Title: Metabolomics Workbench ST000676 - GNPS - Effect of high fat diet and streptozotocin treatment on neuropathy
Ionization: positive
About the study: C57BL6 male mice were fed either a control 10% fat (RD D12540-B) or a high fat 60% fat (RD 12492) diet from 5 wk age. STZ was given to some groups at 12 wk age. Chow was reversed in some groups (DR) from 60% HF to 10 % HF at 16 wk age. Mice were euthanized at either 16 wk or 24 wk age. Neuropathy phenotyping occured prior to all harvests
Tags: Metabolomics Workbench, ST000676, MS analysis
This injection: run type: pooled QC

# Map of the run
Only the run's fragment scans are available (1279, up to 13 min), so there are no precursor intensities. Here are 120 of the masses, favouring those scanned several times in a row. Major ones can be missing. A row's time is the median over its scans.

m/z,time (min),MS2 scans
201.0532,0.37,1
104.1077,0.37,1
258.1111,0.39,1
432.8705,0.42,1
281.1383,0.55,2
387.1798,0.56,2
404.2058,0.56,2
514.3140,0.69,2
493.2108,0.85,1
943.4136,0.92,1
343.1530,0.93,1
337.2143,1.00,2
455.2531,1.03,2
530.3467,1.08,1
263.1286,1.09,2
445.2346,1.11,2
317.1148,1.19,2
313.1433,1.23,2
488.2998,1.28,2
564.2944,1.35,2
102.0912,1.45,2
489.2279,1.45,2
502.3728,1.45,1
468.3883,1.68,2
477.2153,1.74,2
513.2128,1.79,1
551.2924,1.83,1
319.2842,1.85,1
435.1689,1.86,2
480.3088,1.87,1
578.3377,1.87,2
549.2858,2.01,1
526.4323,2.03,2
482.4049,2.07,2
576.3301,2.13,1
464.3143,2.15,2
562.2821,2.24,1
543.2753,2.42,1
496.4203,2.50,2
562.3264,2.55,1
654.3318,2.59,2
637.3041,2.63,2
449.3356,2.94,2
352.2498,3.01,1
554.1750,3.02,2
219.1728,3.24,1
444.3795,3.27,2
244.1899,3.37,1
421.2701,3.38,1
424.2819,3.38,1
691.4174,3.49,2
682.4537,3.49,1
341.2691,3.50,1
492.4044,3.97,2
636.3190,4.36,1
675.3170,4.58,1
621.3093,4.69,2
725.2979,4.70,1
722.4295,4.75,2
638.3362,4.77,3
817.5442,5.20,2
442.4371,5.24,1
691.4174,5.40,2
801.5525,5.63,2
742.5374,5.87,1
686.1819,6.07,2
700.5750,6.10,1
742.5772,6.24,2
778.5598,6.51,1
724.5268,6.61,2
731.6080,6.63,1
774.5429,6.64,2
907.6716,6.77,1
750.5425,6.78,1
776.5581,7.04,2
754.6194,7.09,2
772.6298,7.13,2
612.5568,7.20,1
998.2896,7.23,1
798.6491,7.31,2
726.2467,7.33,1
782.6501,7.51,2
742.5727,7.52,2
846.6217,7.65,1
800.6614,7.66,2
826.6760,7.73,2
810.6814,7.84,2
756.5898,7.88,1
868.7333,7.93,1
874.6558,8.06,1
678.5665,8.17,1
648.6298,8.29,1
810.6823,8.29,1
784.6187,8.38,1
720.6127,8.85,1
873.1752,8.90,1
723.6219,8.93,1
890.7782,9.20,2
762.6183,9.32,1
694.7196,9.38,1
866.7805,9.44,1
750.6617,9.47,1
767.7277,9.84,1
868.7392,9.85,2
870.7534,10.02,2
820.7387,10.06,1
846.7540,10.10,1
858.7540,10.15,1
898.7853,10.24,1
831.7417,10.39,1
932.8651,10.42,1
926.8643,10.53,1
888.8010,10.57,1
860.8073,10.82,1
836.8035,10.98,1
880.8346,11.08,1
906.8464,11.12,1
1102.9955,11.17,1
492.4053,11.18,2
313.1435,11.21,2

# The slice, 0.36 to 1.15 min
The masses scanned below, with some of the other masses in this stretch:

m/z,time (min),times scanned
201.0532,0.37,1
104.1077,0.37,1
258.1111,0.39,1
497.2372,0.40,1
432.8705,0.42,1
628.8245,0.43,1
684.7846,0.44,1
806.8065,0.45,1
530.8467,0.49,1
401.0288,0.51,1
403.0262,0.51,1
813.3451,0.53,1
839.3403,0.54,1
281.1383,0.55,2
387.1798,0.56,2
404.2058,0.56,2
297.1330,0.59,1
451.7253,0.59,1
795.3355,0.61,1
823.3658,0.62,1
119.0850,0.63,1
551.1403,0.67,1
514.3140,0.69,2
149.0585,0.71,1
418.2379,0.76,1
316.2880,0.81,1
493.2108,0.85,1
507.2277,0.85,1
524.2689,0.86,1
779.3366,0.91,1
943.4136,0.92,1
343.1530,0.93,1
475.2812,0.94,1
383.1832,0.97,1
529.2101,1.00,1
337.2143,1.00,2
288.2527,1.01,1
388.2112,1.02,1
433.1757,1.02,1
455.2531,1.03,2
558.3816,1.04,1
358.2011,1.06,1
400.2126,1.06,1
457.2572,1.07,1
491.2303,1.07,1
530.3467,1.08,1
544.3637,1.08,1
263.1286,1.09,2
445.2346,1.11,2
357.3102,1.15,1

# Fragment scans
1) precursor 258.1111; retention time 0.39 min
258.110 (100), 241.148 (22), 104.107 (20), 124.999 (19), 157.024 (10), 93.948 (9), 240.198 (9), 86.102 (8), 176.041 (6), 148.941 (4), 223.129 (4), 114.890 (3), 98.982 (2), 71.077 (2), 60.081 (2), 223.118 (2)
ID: Tentative composition C8H21NO6P+.

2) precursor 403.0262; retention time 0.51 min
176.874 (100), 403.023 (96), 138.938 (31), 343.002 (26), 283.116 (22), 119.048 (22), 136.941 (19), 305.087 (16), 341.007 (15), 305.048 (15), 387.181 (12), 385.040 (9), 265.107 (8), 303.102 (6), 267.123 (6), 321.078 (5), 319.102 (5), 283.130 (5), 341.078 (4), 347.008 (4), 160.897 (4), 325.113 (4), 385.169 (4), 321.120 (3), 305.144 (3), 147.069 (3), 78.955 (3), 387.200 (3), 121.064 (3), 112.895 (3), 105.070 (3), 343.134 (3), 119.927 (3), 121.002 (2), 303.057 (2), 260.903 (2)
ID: Reads as inorganic or metal-containing ion. This scan alone may not settle the call. (p = 0.60)

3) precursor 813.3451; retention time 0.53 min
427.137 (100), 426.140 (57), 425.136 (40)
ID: Tentative composition C44H54NaO13+. This ion alone may not settle the call. (p = 0.84).
Assigned peaks:
426.140: C34H18+•

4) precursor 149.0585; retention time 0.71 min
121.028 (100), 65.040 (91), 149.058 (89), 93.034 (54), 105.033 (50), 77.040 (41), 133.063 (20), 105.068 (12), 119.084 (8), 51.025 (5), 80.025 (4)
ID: Mass differences fit C2H4 to 121.028, CO2 to 105.068. No formula scored well. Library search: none.

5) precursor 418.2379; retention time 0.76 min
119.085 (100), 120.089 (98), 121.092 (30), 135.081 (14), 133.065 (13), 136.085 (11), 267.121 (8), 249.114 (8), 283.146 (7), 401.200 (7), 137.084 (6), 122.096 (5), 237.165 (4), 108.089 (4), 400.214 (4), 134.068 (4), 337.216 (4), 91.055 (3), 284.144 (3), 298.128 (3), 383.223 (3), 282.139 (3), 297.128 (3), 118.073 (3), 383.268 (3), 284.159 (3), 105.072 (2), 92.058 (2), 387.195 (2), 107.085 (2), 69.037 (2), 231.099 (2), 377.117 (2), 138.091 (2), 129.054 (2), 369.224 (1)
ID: Fragments with one fitting formula: 135.081 C9H11O+, 119.085 C9H11+. No formula scored well. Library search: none.

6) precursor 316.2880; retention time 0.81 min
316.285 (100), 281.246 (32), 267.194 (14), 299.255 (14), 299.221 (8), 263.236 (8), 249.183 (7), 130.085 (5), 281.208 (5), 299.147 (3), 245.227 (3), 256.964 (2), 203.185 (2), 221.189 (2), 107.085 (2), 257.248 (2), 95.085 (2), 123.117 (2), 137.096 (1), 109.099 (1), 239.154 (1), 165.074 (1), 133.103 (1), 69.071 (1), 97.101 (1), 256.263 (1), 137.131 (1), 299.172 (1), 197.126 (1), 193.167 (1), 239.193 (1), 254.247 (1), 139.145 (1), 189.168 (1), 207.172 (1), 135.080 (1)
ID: Fragments with one fitting formula: 107.085 C8H11+, 95.085 C7H11+. No formula scored well. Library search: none.

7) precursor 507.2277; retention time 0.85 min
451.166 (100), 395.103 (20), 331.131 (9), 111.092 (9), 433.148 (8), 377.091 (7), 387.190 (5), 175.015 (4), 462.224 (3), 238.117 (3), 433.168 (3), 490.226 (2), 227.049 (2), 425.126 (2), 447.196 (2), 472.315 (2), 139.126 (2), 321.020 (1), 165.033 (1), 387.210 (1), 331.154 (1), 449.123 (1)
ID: Mass differences fit C4H8 to 451.166. Fragments with one fitting formula: 111.092 C6H11N2+. No formula scored well. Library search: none.

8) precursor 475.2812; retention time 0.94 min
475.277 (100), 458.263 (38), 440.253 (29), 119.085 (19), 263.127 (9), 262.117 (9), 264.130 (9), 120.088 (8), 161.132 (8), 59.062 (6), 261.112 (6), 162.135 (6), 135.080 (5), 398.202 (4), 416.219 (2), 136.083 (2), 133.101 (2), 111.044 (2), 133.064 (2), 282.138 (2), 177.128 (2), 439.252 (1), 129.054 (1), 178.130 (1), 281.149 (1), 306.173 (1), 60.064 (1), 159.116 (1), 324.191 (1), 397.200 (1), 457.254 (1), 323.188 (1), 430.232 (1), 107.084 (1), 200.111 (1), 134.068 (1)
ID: Fragments with one fitting formula: 161.132 C12H17+, 135.080 C9H11O+, 133.101 C10H13+, 119.085 C9H11+. No formula scored well. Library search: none.

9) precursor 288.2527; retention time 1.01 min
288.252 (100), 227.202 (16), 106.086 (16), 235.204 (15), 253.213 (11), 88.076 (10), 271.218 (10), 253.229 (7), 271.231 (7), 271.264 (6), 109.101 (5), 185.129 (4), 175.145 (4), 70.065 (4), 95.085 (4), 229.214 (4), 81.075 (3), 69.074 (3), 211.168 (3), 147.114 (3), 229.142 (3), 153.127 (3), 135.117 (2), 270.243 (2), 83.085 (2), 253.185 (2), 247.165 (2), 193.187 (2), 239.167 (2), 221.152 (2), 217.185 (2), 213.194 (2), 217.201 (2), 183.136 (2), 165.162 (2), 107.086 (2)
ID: The ion is C16H34NO3+.

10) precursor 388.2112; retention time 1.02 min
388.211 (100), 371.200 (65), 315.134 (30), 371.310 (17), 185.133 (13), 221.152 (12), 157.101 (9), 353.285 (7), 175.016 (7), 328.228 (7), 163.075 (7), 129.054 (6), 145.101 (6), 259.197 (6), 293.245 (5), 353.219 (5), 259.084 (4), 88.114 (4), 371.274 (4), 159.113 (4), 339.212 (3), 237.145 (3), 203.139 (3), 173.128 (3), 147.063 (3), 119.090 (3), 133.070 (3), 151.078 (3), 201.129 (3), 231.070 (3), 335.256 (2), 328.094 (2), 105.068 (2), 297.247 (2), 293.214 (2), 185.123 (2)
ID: Fragments with one fitting formula: 157.101 C12H13+, 145.101 C11H13+. No formula scored well. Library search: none.

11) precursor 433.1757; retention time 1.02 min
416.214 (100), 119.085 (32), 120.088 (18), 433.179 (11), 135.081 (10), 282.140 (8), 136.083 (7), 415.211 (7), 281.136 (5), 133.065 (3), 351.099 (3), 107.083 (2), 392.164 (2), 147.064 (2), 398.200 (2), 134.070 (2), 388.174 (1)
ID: Fragments with one fitting formula: 135.081 C9H11O+, 119.085 C9H11+. No formula scored well. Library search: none.

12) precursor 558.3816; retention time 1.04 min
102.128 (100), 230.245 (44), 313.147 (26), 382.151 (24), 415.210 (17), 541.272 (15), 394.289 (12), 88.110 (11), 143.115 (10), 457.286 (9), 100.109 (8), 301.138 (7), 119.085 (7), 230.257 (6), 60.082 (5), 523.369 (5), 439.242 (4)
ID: Fragments with one fitting formula: 119.085 C9H11+, 102.128 C6H16N+. No formula scored well. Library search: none.

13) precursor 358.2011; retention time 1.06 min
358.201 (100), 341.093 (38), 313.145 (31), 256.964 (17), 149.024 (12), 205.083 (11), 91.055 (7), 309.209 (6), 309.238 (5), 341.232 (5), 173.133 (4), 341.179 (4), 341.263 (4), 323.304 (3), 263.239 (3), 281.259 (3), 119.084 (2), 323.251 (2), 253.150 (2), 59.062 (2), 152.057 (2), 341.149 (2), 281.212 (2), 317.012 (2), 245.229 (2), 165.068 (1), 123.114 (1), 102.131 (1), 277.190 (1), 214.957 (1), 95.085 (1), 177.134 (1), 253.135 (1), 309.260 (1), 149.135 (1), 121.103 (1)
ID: Tentative composition C21H28NO4+. This spectrum alone may not be enough to confirm it.

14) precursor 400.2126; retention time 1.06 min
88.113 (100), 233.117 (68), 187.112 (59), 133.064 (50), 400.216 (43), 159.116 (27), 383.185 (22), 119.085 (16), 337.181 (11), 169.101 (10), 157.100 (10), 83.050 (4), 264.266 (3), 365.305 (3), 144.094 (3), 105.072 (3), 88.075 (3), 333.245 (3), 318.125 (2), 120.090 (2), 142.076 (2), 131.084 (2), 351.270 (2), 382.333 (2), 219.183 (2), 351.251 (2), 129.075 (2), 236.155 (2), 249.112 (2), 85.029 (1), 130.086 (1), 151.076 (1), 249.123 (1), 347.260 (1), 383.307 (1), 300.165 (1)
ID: Tentative composition C23H30NO5+. (p = 0.72).
Assigned peaks:
383.185: C23H27O5+
337.181: C22H25O3+
233.117: C14H17O3+
187.112: C13H15O+
169.101: C13H13+
159.116: C12H15+
157.100: C12H13+
133.064: C9H9O+
119.085: C9H11+

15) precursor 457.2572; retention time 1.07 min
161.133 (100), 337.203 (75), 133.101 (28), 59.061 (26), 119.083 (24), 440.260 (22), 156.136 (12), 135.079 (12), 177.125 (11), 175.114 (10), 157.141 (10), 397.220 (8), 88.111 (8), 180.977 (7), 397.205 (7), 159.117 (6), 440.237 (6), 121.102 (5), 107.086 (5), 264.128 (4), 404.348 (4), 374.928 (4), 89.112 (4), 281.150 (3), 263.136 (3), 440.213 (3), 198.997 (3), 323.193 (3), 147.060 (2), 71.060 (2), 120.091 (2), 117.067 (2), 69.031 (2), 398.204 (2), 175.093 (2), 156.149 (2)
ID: Fragments with one fitting formula: 161.133 C12H17+, 159.117 C12H15+, 133.101 C10H13+, 121.102 C9H13+, 107.086 C8H11+, 59.061 C2H7N2+. No formula scored well. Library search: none.

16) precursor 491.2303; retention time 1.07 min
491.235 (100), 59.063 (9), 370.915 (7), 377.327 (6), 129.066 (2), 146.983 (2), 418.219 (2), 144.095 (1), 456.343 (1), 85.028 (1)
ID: Fragments with one fitting formula: 129.066 C5H9N2O2+, 85.028 C4H5O2+. No formula scored well. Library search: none.

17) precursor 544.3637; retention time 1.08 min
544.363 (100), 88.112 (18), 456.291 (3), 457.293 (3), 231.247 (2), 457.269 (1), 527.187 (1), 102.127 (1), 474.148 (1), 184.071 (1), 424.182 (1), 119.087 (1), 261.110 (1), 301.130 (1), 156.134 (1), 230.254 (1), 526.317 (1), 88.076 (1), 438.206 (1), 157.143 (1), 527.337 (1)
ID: Fragments with one fitting formula: 102.127 C6H16N+, 88.112 C5H14N+. No formula scored well. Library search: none.

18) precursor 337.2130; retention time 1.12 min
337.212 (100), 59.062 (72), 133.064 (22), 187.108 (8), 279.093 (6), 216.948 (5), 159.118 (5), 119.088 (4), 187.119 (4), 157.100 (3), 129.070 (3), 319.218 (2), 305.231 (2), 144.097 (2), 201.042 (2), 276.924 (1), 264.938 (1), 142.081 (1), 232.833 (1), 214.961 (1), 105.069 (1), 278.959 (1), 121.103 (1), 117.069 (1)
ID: Tentative composition C18H34KO3+. This ion alone may not settle the call.

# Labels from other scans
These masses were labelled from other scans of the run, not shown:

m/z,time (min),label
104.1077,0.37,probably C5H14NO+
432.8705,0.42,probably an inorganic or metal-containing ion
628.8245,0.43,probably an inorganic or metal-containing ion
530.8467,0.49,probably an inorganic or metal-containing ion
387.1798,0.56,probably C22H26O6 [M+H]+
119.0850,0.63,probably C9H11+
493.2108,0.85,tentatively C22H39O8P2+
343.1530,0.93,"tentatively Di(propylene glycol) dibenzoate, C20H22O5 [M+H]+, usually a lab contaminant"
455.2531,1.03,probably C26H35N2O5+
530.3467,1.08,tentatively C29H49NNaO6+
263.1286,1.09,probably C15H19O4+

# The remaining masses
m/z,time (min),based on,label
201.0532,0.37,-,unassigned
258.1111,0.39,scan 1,tentatively C8H21NO6P+
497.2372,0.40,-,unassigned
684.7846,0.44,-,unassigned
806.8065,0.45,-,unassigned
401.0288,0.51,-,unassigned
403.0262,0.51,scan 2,probably an inorganic or metal-containing ion
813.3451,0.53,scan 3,tentatively C44H54NaO13+
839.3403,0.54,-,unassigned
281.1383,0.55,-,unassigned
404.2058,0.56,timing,probably [M+NH4]+ of the molecule that gives 387.1798 (C22H26O6)
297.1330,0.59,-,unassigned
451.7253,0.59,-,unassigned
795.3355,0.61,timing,probably [2M+Na]+ of the molecule that gives 387.1798 (C22H26O6)
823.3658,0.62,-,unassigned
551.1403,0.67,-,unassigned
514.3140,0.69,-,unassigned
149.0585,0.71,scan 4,unassigned
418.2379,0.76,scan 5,unassigned
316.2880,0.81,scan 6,unassigned
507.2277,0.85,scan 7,unassigned
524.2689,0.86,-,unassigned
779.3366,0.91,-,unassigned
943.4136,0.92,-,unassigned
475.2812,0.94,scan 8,unassigned
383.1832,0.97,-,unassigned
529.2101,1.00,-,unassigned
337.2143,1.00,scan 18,tentatively C18H34KO3+
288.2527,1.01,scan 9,probably C16H34NO3+
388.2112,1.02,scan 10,unassigned
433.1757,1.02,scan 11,unassigned
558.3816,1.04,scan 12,unassigned
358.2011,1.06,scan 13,tentatively C21H28NO4+
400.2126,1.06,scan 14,tentatively C23H30NO5+
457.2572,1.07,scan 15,unassigned
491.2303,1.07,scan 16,unassigned
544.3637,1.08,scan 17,unassigned
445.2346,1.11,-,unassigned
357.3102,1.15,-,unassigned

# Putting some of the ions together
- At 0.56 min, 3 masses probably come from one molecule, C22H26O6: 387.1798 [M+H]+, 404.2058 [M+NH4]+ and 795.3355 [2M+Na]+.